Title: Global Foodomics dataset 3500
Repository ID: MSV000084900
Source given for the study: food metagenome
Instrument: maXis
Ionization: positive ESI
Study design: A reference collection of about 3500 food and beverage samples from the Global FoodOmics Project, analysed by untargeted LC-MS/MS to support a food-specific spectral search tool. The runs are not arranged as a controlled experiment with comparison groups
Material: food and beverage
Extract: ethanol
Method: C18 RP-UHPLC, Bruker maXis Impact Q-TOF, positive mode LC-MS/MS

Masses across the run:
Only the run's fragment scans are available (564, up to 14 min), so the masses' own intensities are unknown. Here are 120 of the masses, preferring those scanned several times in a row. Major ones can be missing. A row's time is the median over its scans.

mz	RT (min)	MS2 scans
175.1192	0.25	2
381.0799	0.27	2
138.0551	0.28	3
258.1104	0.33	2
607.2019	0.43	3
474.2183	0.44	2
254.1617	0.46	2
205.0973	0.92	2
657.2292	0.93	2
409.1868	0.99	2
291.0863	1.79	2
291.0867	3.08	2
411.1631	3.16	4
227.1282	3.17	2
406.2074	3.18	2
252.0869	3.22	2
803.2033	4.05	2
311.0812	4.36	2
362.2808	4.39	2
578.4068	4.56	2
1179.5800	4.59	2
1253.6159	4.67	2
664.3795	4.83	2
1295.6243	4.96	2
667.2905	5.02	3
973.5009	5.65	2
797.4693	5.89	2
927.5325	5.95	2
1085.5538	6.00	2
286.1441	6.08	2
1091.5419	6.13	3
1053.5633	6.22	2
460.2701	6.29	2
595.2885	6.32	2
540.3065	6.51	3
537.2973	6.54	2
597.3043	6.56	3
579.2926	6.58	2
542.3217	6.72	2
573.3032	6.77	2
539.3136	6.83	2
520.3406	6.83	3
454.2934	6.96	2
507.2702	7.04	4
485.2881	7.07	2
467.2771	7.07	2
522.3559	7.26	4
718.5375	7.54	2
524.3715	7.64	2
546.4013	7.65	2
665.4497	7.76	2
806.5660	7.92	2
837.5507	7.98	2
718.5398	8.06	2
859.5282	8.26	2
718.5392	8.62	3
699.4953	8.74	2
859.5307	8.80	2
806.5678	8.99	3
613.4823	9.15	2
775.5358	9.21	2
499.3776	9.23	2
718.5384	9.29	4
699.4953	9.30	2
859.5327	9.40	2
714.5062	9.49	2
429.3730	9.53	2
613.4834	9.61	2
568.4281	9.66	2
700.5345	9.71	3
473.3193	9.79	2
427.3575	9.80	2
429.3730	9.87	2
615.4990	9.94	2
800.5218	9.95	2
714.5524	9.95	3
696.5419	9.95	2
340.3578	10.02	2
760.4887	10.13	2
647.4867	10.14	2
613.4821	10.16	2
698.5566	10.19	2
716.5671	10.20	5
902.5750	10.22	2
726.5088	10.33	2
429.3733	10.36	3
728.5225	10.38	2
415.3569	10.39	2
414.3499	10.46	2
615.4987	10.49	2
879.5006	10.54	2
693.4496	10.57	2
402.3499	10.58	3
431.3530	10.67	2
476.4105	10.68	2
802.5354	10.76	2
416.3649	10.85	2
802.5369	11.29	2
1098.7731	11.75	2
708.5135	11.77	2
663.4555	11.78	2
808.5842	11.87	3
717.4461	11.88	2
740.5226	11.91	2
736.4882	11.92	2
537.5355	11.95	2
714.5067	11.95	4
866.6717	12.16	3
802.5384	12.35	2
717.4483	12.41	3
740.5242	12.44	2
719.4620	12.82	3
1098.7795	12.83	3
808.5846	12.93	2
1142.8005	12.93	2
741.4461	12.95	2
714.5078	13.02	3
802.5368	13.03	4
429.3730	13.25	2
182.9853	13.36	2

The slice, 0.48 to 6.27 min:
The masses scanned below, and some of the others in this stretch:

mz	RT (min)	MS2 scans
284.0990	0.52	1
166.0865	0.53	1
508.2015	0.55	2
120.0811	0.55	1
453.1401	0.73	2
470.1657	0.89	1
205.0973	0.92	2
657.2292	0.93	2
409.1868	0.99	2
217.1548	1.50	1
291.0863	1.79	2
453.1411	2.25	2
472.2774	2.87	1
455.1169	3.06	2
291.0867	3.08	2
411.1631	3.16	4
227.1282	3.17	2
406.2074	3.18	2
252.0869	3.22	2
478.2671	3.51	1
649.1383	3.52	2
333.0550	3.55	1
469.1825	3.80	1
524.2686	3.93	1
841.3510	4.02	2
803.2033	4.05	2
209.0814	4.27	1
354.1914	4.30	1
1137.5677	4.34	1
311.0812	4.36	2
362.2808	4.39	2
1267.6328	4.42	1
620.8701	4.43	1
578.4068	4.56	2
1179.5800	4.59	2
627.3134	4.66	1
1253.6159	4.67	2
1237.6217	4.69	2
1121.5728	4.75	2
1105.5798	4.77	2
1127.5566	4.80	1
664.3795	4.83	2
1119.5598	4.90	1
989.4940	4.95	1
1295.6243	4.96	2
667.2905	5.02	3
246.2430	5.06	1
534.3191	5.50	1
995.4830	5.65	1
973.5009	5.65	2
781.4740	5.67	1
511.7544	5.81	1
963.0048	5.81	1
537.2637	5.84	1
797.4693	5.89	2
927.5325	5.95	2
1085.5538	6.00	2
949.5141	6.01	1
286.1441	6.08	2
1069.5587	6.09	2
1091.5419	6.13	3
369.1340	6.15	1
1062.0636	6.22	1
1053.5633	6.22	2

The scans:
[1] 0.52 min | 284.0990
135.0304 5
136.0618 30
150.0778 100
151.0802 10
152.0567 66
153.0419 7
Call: Tentatively Guanosine, Nc1nc2c(ncn2C2OC(CO)C(O)C2O)c(=O)[nH]1 or a related isomer (C10H13N5O5, [M+H]+). Estimated probability 0.51. Class: Purine nucleosides.
Structure candidates for C10H13N5O5 [M+H]+, most likely first:
Guanosine, Nc1nc2c(ncn2C2OC(CO)C(O)C2O)c(=O)[nH]1 (0.35)
Crotonoside, Nc1nc(O)nc2c1ncn2C1OC(CO)C(O)C1O (0.03)
not listed (0.62)
Peak assignments:
135.0304 C5H3N4O+
136.0618 C5H6N5+
150.0778 C6H8N5+
152.0567 C5H6N5O+

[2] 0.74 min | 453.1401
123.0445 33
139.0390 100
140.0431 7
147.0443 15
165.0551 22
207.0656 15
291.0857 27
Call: Tentatively Catechin 7-O-glucopyranoside, OCC1OC(Oc2cc(O)c3c(c2)OC(c2ccc(O)c(O)c2)C(O)C3)C(O)C(O)C1O or a related isomer (C21H24O11, [M+H]+). Estimated probability 0.53. Class: Flavonoids.
Structure candidates for C21H24O11 [M+H]+, most likely first:
Catechin 7-O-glucopyranoside, OCC1OC(Oc2cc(O)c3c(c2)OC(c2ccc(O)c(O)c2)C(O)C3)C(O)C(O)C1O (0.32)
Catechin-5-O-glucoside, OCC1OC(Oc2cc(O)cc3c2CC(O)C(c2ccc(O)c(O)c2)O3)C(O)C(O)C1O (0.17)
Catechin 4'-O-glucopyranoside, OCC1OC(Oc2ccc(C3Oc4cc(O)cc(O)c4CC3O)cc2O)C(O)C(O)C1O (0.07)
Catechin 3'-glucoside, OCC1OC(Oc2cc(C3Oc4cc(O)cc(O)c4CC3O)ccc2O)C(O)C(O)C1O (0.05)
not listed (0.39)
Peak assignments:
123.0445 C7H7O2+
139.0390 C7H7O3+
147.0443 C9H7O2+
165.0551 C9H9O3+
207.0656 C11H11O4+
291.0857 C15H15O6+

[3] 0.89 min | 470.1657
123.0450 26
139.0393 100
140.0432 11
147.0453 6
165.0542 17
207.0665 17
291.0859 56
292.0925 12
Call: Tentatively Catechin 7-O-glucopyranoside, OCC1OC(Oc2cc(O)c3c(c2)OC(c2ccc(O)c(O)c2)C(O)C3)C(O)C(O)C1O or a related isomer (C21H24O11, [M+NH4]+). Estimated probability 0.53. Class: Flavonoids.
Structure candidates for C21H24O11 [M+NH4]+, most likely first:
Catechin 7-O-glucopyranoside, OCC1OC(Oc2cc(O)c3c(c2)OC(c2ccc(O)c(O)c2)C(O)C3)C(O)C(O)C1O (0.33)
Catechin 3-O-glucose, OCC1OC(OC2Cc3c(O)cc(O)cc3OC2c2ccc(O)c(O)c2)C(O)C(O)C1O (0.11)
Catechin-5-O-glucoside, OCC1OC(Oc2cc(O)cc3c2CC(O)C(c2ccc(O)c(O)c2)O3)C(O)C(O)C1O (0.10)
Catechin 3'-glucoside, OCC1OC(Oc2cc(C3Oc4cc(O)cc(O)c4CC3O)ccc2O)C(O)C(O)C1O (0.04)
Catechin 4'-O-glucopyranoside, OCC1OC(Oc2ccc(C3Oc4cc(O)cc(O)c4CC3O)cc2O)C(O)C(O)C1O (0.04)
not listed (0.38)
Peak assignments:
123.0450 C7H7O2+
139.0393 C7H7O3+
165.0542 C9H9O3+
207.0665 C11H11O4+
291.0859 C15H15O6+

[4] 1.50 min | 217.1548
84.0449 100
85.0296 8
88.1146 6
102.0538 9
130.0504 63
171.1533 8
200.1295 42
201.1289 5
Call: C10H21N2O3+; most likely C10H20N2O3 as [M+H]+. No structure assigned. Estimated probability 0.92. Class: Carboxylic acids and derivatives. A better scan would help confirm this.
Structure candidates for C10H20N2O3 [M+H]+, most likely first:
2-amino-5-oxo-5-(pentylamino)pentanoic acid, CCCCCNC(=O)CCC(N)C(=O)O (0.16)
2-amino-5-(2-methylbutylamino)-5-oxopentanoic acid, CCC(C)CNC(=O)CCC(N)C(=O)O (in silico) (0.06)
CC(C)CCNC(=O)CCC(N)C(=O)O (in silico) (0.04)
not listed (0.74)
Peak assignments:
84.0449 C4H6NO+
130.0504 C5H8NO3+ (C5H13N lost)

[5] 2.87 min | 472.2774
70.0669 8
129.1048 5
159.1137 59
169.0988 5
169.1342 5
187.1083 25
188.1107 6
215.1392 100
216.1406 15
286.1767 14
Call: C21H38N5O7+; most likely C21H37N5O7 as [M+H]+. No structure assigned. A better scan would help confirm this. Estimated probability 0.87.
Peak assignments:
159.1137 C7H15N2O2+
169.1342 C9H17N2O+
187.1083 C8H15N2O3+
215.1392 C10H19N2O3+
286.1767 C13H24N3O4+

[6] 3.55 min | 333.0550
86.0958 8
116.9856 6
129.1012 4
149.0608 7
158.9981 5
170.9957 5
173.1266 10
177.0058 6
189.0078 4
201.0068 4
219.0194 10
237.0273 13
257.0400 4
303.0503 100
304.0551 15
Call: Reads as metal adduct ion. Estimated probability 0.60.

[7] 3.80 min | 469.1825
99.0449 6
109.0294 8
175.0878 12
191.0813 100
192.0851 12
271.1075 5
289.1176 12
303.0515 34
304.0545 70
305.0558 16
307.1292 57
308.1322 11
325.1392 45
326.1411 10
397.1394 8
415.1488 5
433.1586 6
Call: Best ion formula, uncertain: C21H29N2O10+. A better scan would help confirm this. Estimated probability 0.82.
Peak assignments:
99.0449 C5H7O2+
109.0294 C6H5O2+
175.0878 C10H11N2O+
191.0813 C10H11N2O2+
271.1075 C15H15N2O3+
289.1176 C15H17N2O4+
304.0545 C10H12N2O9+•
307.1292 C15H19N2O5+
325.1392 C15H21N2O6+
397.1394 C21H21N2O6+
415.1488 C21H23N2O7+ (3 H2O lost)

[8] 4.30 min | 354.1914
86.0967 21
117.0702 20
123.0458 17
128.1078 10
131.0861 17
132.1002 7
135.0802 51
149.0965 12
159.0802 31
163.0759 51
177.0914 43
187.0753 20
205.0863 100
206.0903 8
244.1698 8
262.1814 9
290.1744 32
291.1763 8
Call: C18H28NO6+; most likely C18H27NO6 as [M+H]+. No structure assigned. Estimated probability 0.88. Class: Carboxylic acids and derivatives.
Peak assignments:
86.0967 C5H12N+
117.0702 C9H9+
128.1078 C7H14NO+
131.0861 C10H11+
135.0802 C9H11O+
149.0965 C10H13O+
159.0802 C11H11O+
163.0759 C10H11O2+
177.0914 C11H13O2+
187.0753 C12H11O2+
205.0863 C12H13O3+
244.1698 C16H22NO+
262.1814 C16H24NO2+ (C2H4O4 lost)
290.1744 C17H24NO3+ (CH2O2 + H2O lost)

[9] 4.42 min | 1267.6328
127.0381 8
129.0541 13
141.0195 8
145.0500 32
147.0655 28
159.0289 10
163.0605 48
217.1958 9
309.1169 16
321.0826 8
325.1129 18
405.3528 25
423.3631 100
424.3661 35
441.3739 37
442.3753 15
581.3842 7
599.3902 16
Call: Tentatively CC1OC(OC2C(OC3C(OC4CCC5(C)C(CCC6(C)C5CC=C5C7CC(C)(C)CC(OC8OC(CO)C(O)C(O)C8OC8OC(CO)C(O)C(O)C8O)C7(C)CCC56C)C4(C)CO)OC(C(=O)O)C(O)C3O)OC(CO)C(O)C2O)C(O)C(O)C1O or a related isomer (C60H98O28, [M+H]+). Estimated probability 0.51. Class: Prenol lipids.
Peak assignments:
129.0541 C6H9O3+
145.0500 C6H9O4+
147.0655 C6H11O4+
159.0289 C6H7O5+
163.0605 C6H11O5+
217.1958 C16H25+
309.1169 C12H21O9+
321.0826 C12H17O10+
325.1129 C12H21O10+
405.3528 C30H45+
423.3631 C30H47O+
441.3739 C30H49O2+

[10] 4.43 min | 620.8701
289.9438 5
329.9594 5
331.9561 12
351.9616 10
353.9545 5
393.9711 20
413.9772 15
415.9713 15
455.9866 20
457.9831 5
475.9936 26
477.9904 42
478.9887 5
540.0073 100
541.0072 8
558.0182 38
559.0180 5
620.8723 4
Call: Reads as inorganic or metal-containing ion. Estimated probability 0.80.

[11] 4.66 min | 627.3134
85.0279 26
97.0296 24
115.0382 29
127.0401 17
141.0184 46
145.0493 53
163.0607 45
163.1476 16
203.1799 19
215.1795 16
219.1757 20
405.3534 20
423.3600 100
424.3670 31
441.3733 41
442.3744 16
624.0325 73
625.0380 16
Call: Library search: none. No formula scored well. By mass alone: 163.1476 C12H19+, 85.0279 C4H5O2+.

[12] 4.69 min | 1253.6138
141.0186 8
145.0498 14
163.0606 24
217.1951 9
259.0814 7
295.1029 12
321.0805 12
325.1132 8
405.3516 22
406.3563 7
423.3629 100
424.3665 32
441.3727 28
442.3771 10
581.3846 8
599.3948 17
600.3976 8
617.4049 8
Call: Tentatively CC1(C)CC(OC2OCC(O)C(O)C2OC2OC(CO)C(O)C(O)C2O)C2(C)CCC3(C)C(=CCC4C5(C)CCC(OC6OC(C(=O)O)C(O)C(O)C6OC6OC(CO)C(O)C(O)C6OC6OC(CO)C(O)C(O)C6O)C(C)(CO)C5CCC43C)C2C1 or a related isomer (C59H96O28, [M+H]+). Estimated probability 0.51.
Peak assignments:
141.0186 C6H5O4+
145.0498 C6H9O4+
163.0606 C6H11O5+
217.1951 C16H25+
259.0814 C11H15O7+
295.1029 C11H19O9+
321.0805 C12H17O10+
325.1132 C12H21O10+
405.3516 C30H45+
423.3629 C30H47O+
441.3727 C30H49O2+

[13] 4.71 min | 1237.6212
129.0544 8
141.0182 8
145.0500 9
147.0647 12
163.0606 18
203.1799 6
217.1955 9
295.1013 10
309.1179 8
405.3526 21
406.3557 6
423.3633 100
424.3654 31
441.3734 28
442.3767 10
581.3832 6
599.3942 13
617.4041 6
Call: C59H97O27+; most likely C59H96O27 as [M+H]+. No structure assigned. Estimated probability 0.96.
Structure candidates for C59H96O27 [M+H]+, most likely first:
CC1OC(OC2C(OC3C(C(=O)O)OC(OC4CCC5(C)C(CCC6(C)C5CCC57OCC8(CCC(C)(C)CC85)C(O)CC67C)C4(C)C)C(OC4OC(CO)C(OC5OC(CO)C(O)C5O)C(O)C4O)C3O)OC(CO)C(O)C2O)C(O)C(O)C1O (0.07)
CC1OC(OC2C(OC3C(O)C(C(=O)O)OC(OC4CCC5(C)C(CCC6(C)C5CCC57OCC8(CCC(C)(C)CC85)C(O)CC67C)C4(C)C)C3OC3OC(CO)C(OC4OCC(O)C(O)C4O)C(O)C3O)OC(CO)C(O)C2O)C(O)C(O)C1O (0.06)
CC1OC(OC2C(OC3C(OC4CCC5(C)C(CCC6(C)C5CC=C5C7CC(C)(C)CC(OC8OCC(O)C(O)C8OC8OC(CO)C(O)C(O)C8O)C7(C)CCC56C)C4(C)CO)OC(C(=O)O)C(O)C3O)OC(CO)C(O)C2O)C(O)C(O)C1O (0.04)
not listed (0.83)
Peak assignments:
129.0544 C6H9O3+
141.0182 C6H5O4+
145.0500 C6H9O4+
147.0647 C6H11O4+
163.0606 C6H11O5+
203.1799 C15H23+
217.1955 C16H25+
295.1013 C11H19O9+
309.1179 C12H21O9+
405.3526 C30H45+
423.3633 C30H47O+
441.3734 C30H49O2+

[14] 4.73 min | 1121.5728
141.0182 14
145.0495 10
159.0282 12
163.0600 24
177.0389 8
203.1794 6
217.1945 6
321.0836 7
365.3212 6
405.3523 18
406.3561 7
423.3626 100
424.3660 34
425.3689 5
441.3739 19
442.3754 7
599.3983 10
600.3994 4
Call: Tentatively Camellioside D, CC1(C)CCC2(CO)C(O)CC3(C)C(=CCC4C5(C)CCC(OC6OC(C(=O)O)C(O)C(OC7OC(CO)C(O)C(O)C7OC7OC(CO)C(O)C(O)C7O)C6OC6OC(CO)C(O)C(O)C6O)C(C)(C)C5CCC43C)C2C1 or a related isomer (C54H88O24, [M+H]+). Estimated probability 0.52. Class: Prenol lipids.
Structure candidates for C54H88O24 [M+H]+, most likely first:
Camellioside D, CC1(C)CCC2(CO)C(O)CC3(C)C(=CCC4C5(C)CCC(OC6OC(C(=O)O)C(O)C(OC7OC(CO)C(O)C(O)C7OC7OC(CO)C(O)C(O)C7O)C6OC6OC(CO)C(O)C(O)C6O)C(C)(C)C5CCC43C)C2C1 (0.07)
CC1(C)CC(OC2OC(CO)C(O)C(O)C2O)C2(C)CCC3(C)C(=CCC4C5(C)CCC(OC6OC(C(=O)O)C(O)C(O)C6OC6OC(CO)C(O)C(O)C6OC6OC(CO)C(O)C(O)C6O)C(C)(CO)C5CCC43C)C2C1 (in silico) (0.03)
not listed (0.90)
Peak assignments:
141.0182 C6H5O4+
145.0495 C6H9O4+
159.0282 C6H7O5+
163.0600 C6H11O5+
177.0389 C6H9O6+
203.1794 C15H23+
217.1945 C16H25+
321.0836 C12H17O10+
365.3212 C27H41+
405.3523 C30H45+
423.3626 C30H47O+
441.3739 C30H49O2+

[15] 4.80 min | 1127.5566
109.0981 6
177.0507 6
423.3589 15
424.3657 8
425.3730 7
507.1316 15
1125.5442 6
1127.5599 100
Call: Tentatively CC1OC(OC2C(OC3C(OC4CCC5(C)C(CCC6(C)C5CC=C5C7CC(C)(CO)CC(OC8OC(C)C(O)C(O)C8O)C7(C)CCC56C)C4(C)CO)OC(C(=O)O)C(O)C3O)OC(CO)C(O)C2O)C(O)C(O)C1O or a related isomer (C54H88O23, [M+Na]+). Another ion of the same compound would help confirm this. Estimated probability 0.51.
Peak assignments:
423.3589 C28H48NaO+
1127.5599 C54H88NaO23+ (precursor)

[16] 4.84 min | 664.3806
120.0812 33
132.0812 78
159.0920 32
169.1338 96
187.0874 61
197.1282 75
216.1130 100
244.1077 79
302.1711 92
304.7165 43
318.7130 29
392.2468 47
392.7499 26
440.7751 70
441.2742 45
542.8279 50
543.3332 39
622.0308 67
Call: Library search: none. No formula scored well. By mass alone: 159.0920 C10H11N2+, 132.0812 C9H10N+, 120.0812 C8H10N+. Commonly read as 159.0920 (tryptophan immonium), 120.0812 (phenylalanine immonium), though other structures fit.

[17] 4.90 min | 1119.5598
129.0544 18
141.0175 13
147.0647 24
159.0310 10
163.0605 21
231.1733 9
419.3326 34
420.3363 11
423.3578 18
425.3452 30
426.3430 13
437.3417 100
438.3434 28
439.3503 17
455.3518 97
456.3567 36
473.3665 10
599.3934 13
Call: C54H87O24+; most likely C54H86O24 as [M+H]+. No structure assigned. Estimated probability 0.87. Class: Prenol lipids. A better scan would help confirm this.
Peak assignments:
129.0544 C6H9O3+
141.0175 C6H5O4+
147.0647 C6H11O4+
163.0605 C6H11O5+
419.3326 C30H43O+
437.3417 C30H45O2+
455.3518 C30H47O3+

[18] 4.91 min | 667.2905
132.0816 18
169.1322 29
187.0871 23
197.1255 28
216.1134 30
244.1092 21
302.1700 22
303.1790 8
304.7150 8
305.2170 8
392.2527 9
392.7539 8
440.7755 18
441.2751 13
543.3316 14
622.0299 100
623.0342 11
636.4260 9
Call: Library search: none. No formula scored well. By mass alone: 132.0816 C9H10N+.

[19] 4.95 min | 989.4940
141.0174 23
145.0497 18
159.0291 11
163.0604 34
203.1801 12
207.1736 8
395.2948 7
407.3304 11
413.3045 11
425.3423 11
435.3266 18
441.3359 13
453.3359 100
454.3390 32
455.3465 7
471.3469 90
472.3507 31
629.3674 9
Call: Tentatively CC1(C)CCC2(C(=O)OC3OC(CO)C(O)C(O)C3O)CCC3(C)C(=CCC4C5(C)CC(O)C(OC6OC(C(=O)O)C(O)C(O)C6OC6OC(CO)C(O)C(O)C6O)C(C)(CO)C5CCC43C)C2C1 or a related isomer (C48H76O21, [M+H]+). Estimated probability 0.52.
Peak assignments:
145.0497 C6H9O4+
159.0291 C6H7O5+
163.0604 C6H11O5+
203.1801 C15H23+
207.1736 C14H23O+
395.2948 C27H39O2+
407.3304 C29H43O+
413.3045 C27H41O3+
425.3423 C29H45O2+
435.3266 C30H43O2+
441.3359 C29H45O3+
453.3359 C30H45O3+
471.3469 C30H47O4+
629.3674 C36H53O9+

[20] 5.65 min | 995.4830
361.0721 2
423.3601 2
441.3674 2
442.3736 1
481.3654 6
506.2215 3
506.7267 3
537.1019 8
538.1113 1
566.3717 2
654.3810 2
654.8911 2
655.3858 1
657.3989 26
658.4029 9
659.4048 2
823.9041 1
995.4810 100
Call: Composition C48H76NaO20+; not identified further. A better scan would help confirm this. Estimated probability 0.92.
Structure candidates for C48H76O20 [M+Na]+, most likely first:
Calendasaponin B, CC1(C)CCC2(C(=O)OC3OC(CO)C(O)C(O)C3O)C(O)CC3(C)C(=CCC4C5(C)CCC(OC6OC(C(=O)O)C(O)C(OC7OC(CO)C(O)C(O)C7O)C6O)C(C)(C)C5CCC43C)C2C1 (0.12)
CC1(C)CCC2(C(=O)OC3OC(CO)C(O)C(O)C3O)C(O)CC3(C)C(=CCC4C5(C)CCC(OC6OC(C(=O)O)C(O)C(O)C6OC6OC(CO)C(O)C(O)C6O)C(C)(C)C5CCC43C)C2C1 (0.08)
not listed (0.80)
Peak assignments:
361.0721 C21H13O6+
423.3601 C28H48NaO+
481.3654 C30H50NaO3+
995.4810 C48H76NaO20+ (precursor)

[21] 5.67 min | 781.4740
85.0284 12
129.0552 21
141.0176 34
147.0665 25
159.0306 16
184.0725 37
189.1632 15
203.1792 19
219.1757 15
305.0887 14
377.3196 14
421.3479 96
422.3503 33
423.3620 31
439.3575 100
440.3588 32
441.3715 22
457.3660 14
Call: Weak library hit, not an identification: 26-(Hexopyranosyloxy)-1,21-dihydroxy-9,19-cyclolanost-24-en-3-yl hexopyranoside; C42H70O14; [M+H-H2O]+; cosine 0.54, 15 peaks. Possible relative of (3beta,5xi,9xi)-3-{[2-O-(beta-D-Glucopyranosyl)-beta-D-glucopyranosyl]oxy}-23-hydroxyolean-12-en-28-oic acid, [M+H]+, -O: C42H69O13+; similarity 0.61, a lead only. No formula scored well. Mass differences fit C12H20O10 to 457.3660. By mass alone: 129.0552 C6H9O3+, 85.0284 C4H5O2+.

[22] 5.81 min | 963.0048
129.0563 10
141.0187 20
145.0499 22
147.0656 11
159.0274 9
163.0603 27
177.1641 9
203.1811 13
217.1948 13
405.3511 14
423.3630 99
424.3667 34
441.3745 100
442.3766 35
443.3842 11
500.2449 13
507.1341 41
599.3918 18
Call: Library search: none. No formula scored well.

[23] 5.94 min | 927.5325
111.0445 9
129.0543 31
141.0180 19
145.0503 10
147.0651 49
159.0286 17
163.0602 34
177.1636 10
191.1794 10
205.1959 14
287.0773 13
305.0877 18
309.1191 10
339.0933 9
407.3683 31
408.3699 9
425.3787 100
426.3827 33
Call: C48H79O17+; most likely C48H78O17 as [M+H]+. No structure assigned. Estimated probability 0.98. Class: Organooxygen compounds.
Peak assignments:
111.0445 C6H7O2+
129.0543 C6H9O3+
141.0180 C6H5O4+
145.0503 C6H9O4+
147.0651 C6H11O4+
159.0286 C6H7O5+
163.0602 C6H11O5+
177.1636 C13H21+
191.1794 C14H23+
205.1959 C15H25+
287.0773 C12H15O8+
305.0877 C12H17O9+
309.1191 C12H21O9+
339.0933 C12H19O11+
407.3683 C30H47+
425.3787 C30H49O+

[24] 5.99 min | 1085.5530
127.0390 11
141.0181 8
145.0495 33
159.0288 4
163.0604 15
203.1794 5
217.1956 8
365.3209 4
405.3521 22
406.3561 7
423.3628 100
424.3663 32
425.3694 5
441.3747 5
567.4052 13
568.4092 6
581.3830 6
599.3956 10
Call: [M+H]+ of C54H84O22; probably CC1=C(O)C(=O)CC(OC2CC(C)(C)CC3C4=CCC5C6(C)CCC(OC7OC(C(=O)O)C(O)C(O)C7OC7OC(CO)C(O)C(O)C7OC7OC(CO)C(O)C(O)C7O)C(C)(CO)C6CCC5(C)C4(C)CCC23C)O1 or a near isomer. Estimated probability 0.70. Class: Prenol lipids.
Peak assignments:
127.0390 C6H7O3+
141.0181 C6H5O4+
145.0495 C6H9O4+
159.0288 C6H7O5+
163.0604 C6H11O5+
203.1794 C15H23+
217.1956 C16H25+
365.3209 C27H41+
405.3521 C30H45+
423.3628 C30H47O+
441.3747 C30H49O2+
599.3956 C36H55O7+

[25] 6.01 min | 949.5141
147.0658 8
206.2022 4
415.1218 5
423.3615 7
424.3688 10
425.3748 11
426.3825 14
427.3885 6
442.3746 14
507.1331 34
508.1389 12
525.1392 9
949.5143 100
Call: Elutes with scan 23, and the two masses fit one molecule, C48H78O17, as [M+H]+ there and [M+Na]+ here. [M+Na]+ of C48H78O17; probably CC1OC(OC2C(OC3C(OC4CCC5(C)C(CCC6(C)C5CC=C5C7CC(C)(C)CC(O)C7(C)CCC56C)C4(C)C)OC(C(=O)O)C(O)C3O)OC(CO)C(O)C2O)C(O)C(O)C1O or a near isomer. Estimated probability 0.72.
Structure candidates for C48H78O17 [M+Na]+, most likely first:
CC1OC(OC2C(OC3C(OC4CCC5(C)C(CCC6(C)C5CC=C5C7CC(C)(C)CC(O)C7(C)CCC56C)C4(C)C)OC(C(=O)O)C(O)C3O)OC(CO)C(O)C2O)C(O)C(O)C1O (0.14)
not listed (0.86)
Peak assignments:
147.0658 C6H11O4+
415.1218 C16H24NaO11+
425.3748 C28H50NaO+
949.5143 C48H78NaO17+ (precursor)

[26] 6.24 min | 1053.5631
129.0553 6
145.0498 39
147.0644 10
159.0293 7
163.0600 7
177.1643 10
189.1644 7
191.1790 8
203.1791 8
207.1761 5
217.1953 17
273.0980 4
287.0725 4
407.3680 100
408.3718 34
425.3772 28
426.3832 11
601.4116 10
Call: Tentatively CC1OC(OC2C(OC3C(OC4CCC5(C)C(CCC6(C)C5CC=C5C7CC(C)(C)CC(O)C7(C)CCC56C)C4(C)C)OC(C(=O)O)C(O)C3O)OC(CO)C(O)C2OC2OC(CO)C(O)C(O)C2O)C(O)C(O)C1O or a related isomer (C54H88O22, [M+H-2H2O]+). Estimated probability 0.51.
Structure candidates for C54H88O22 [M+H-2H2O]+, most likely first:
CC1OC(OC2C(OC3C(OC4CCC5(C)C(CCC6(C)C5CC=C5C7CC(C)(C)CC(O)C7(C)CCC56C)C4(C)C)OC(C(=O)O)C(O)C3O)OC(CO)C(O)C2OC2OC(CO)C(O)C(O)C2O)C(O)C(O)C1O (0.08)
CC1OC(OC2C(OC3C(OC4CCC5(C)C(CCC6(C)C5CC=C5C7CC(C)(C)CC(OC8OC(CO)C(O)C(O)C8O)C7(C)CCC56C)C4(C)C)OC(C(=O)O)C(O)C3O)OC(CO)C(O)C2O)C(O)C(O)C1O (0.05)
not listed (0.87)
Peak assignments:
129.0553 C6H9O3+
145.0498 C6H9O4+
147.0644 C6H11O4+
159.0293 C6H7O5+
163.0600 C6H11O5+
177.1643 C13H21+
189.1644 C14H21+
191.1790 C14H23+
203.1791 C15H23+
217.1953 C16H25+
273.0980 C12H17O7+
407.3680 C30H47+
425.3772 C30H49O+
601.4116 C36H57O7+

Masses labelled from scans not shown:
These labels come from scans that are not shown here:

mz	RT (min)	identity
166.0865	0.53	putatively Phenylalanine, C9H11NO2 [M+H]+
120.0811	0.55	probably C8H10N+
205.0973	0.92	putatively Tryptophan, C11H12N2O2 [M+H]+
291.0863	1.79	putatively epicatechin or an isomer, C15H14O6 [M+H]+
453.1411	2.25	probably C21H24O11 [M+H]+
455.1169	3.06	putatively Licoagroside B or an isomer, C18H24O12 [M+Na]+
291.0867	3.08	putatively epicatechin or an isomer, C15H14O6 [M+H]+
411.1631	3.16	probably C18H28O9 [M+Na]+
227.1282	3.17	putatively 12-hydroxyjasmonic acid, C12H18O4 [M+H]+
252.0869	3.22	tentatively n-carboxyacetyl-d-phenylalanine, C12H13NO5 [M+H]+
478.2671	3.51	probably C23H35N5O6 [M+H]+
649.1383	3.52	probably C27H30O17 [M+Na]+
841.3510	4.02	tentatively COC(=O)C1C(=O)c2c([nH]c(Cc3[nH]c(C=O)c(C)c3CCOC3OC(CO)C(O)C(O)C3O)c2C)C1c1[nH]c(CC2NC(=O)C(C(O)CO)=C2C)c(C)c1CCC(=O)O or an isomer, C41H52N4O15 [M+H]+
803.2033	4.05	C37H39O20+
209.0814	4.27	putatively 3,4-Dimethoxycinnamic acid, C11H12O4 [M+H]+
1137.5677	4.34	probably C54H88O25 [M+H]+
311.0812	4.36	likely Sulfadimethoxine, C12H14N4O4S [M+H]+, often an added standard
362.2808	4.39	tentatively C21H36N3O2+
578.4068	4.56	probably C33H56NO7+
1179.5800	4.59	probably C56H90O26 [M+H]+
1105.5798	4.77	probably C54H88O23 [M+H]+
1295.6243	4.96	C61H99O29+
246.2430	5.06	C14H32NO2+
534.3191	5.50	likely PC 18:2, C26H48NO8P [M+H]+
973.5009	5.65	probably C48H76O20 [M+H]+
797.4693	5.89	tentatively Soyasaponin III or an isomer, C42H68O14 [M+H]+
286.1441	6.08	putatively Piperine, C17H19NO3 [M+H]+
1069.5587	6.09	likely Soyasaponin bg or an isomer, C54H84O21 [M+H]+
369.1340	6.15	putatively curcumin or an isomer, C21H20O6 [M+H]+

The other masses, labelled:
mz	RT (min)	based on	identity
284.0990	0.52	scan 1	tentatively Guanosine or an isomer, C10H13N5O5 [M+H]+
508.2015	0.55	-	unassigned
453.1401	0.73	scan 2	tentatively Catechin 7-O-glucopyranoside or an isomer, C21H24O11 [M+H]+
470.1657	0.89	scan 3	tentatively Catechin 7-O-glucopyranoside or an isomer, C21H24O11 [M+NH4]+
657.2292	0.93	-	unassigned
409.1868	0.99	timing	probably [2M+H]+ of the molecule that gives 205.0973 (putatively Tryptophan)
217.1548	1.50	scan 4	probably C10H20N2O3 [M+H]+
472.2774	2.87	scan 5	probably C21H37N5O7 [M+H]+
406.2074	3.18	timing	probably [M+NH4]+ of the molecule that gives 411.1631 (C18H28O9)
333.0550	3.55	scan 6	probably a metal adduct ion
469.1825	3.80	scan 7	tentatively C21H29N2O10+
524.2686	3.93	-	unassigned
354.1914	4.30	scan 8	probably C18H27NO6 [M+H]+
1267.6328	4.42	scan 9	tentatively CC1OC(OC2C(OC3C(OC4CCC5(C)C(CCC6(C)C5CC=C5C7CC(C)(C)CC(OC8OC(CO)C(O)C(O)C8OC8OC(CO)C(O)C(O)C8O)C7(C)CCC56C)C4(C)CO)OC(C(=O)O)C(O)C3O)OC(CO)C(O)C2O)C(O)C(O)C1O or an isomer, C60H98O28 [M+H]+
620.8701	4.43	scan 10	probably an inorganic or metal-containing ion
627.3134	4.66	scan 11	unassigned
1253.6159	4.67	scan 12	tentatively CC1(C)CC(OC2OCC(O)C(O)C2OC2OC(CO)C(O)C(O)C2O)C2(C)CCC3(C)C(=CCC4C5(C)CCC(OC6OC(C(=O)O)C(O)C(O)C6OC6OC(CO)C(O)C(O)C6OC6OC(CO)C(O)C(O)C6O)C(C)(CO)C5CCC43C)C2C1 or an isomer, C59H96O28 [M+H]+
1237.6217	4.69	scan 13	probably C59H96O27 [M+H]+
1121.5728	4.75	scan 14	tentatively Camellioside D or an isomer, C54H88O24 [M+H]+
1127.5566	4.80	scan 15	tentatively CC1OC(OC2C(OC3C(OC4CCC5(C)C(CCC6(C)C5CC=C5C7CC(C)(CO)CC(OC8OC(C)C(O)C(O)C8O)C7(C)CCC56C)C4(C)CO)OC(C(=O)O)C(O)C3O)OC(CO)C(O)C2O)C(O)C(O)C1O or an isomer, C54H88O23 [M+Na]+
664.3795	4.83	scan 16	unassigned
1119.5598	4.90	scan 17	probably C54H86O24 [M+H]+
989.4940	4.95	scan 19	tentatively CC1(C)CCC2(C(=O)OC3OC(CO)C(O)C(O)C3O)CCC3(C)C(=CCC4C5(C)CC(O)C(OC6OC(C(=O)O)C(O)C(O)C6OC6OC(CO)C(O)C(O)C6O)C(C)(CO)C5CCC43C)C2C1 or an isomer, C48H76O21 [M+H]+
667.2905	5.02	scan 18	unassigned
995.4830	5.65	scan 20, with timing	probably [M+Na]+ of the molecule that gives 973.5009 (C48H76O20)
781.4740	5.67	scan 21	unassigned
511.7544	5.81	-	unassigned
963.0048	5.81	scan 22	unassigned
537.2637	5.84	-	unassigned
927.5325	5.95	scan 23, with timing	probably [M+H]+ of the molecule that gives 949.5141 (C48H78O17)
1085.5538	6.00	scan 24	likely CC1=C(O)C(=O)CC(OC2CC(C)(C)CC3C4=CCC5C6(C)CCC(OC7OC(C(=O)O)C(O)C(O)C7OC7OC(CO)C(O)C(O)C7OC7OC(CO)C(O)C(O)C7O)C(C)(CO)C6CCC5(C)C4(C)CCC23C)O1 or an isomer, C54H84O22 [M+H]+
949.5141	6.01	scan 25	likely CC1OC(OC2C(OC3C(OC4CCC5(C)C(CCC6(C)C5CC=C5C7CC(C)(C)CC(O)C7(C)CCC56C)C4(C)C)OC(C(=O)O)C(O)C3O)OC(CO)C(O)C2O)C(O)C(O)C1O or an isomer, C48H78O17 [M+Na]+
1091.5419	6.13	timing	probably [M+Na]+ of the molecule that gives 1069.5587 (likely Soyasaponin bg or an isomer)
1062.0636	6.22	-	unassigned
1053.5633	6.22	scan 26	tentatively CC1OC(OC2C(OC3C(OC4CCC5(C)C(CCC6(C)C5CC=C5C7CC(C)(C)CC(O)C7(C)CCC56C)C4(C)C)OC(C(=O)O)C(O)C3O)OC(CO)C(O)C2OC2OC(CO)C(O)C(O)C2O)C(O)C(O)C1O or an isomer, C54H88O22 [M+H-2H2O]+

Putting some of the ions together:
- At 0.92 min, 2 masses probably come from one molecule, putatively Tryptophan (C11H12N2O2): 205.0973 [M+H]+ and 409.1868 [2M+H]+.
- At 3.16 min, 2 masses probably come from one molecule, C18H28O9: 411.1631 [M+Na]+ and 406.2074 [M+NH4]+.
- At 5.65 min, 2 masses probably come from one molecule, C48H76O20: 973.5009 [M+H]+ and 995.4830 [M+Na]+.
- At 6.01 min, 2 masses probably come from one molecule, likely CC1OC(OC2C(OC3C(OC4CCC5(C)C(CCC6(C)C5CC=C5C7CC(C)(C)CC(O)C7(C)CCC56C)C4(C)C)OC(C(=O)O)C(O)C3O)OC(CO)C(O)C2O)C(O)C(O)C1O or an isomer (C48H78O17): 949.5141 [M+Na]+ and 927.5325 [M+H]+.
- At 6.09 min, 2 masses probably come from one molecule, likely Soyasaponin bg or an isomer (C54H84O21): 1069.5587 [M+H]+ and 1091.5419 [M+Na]+.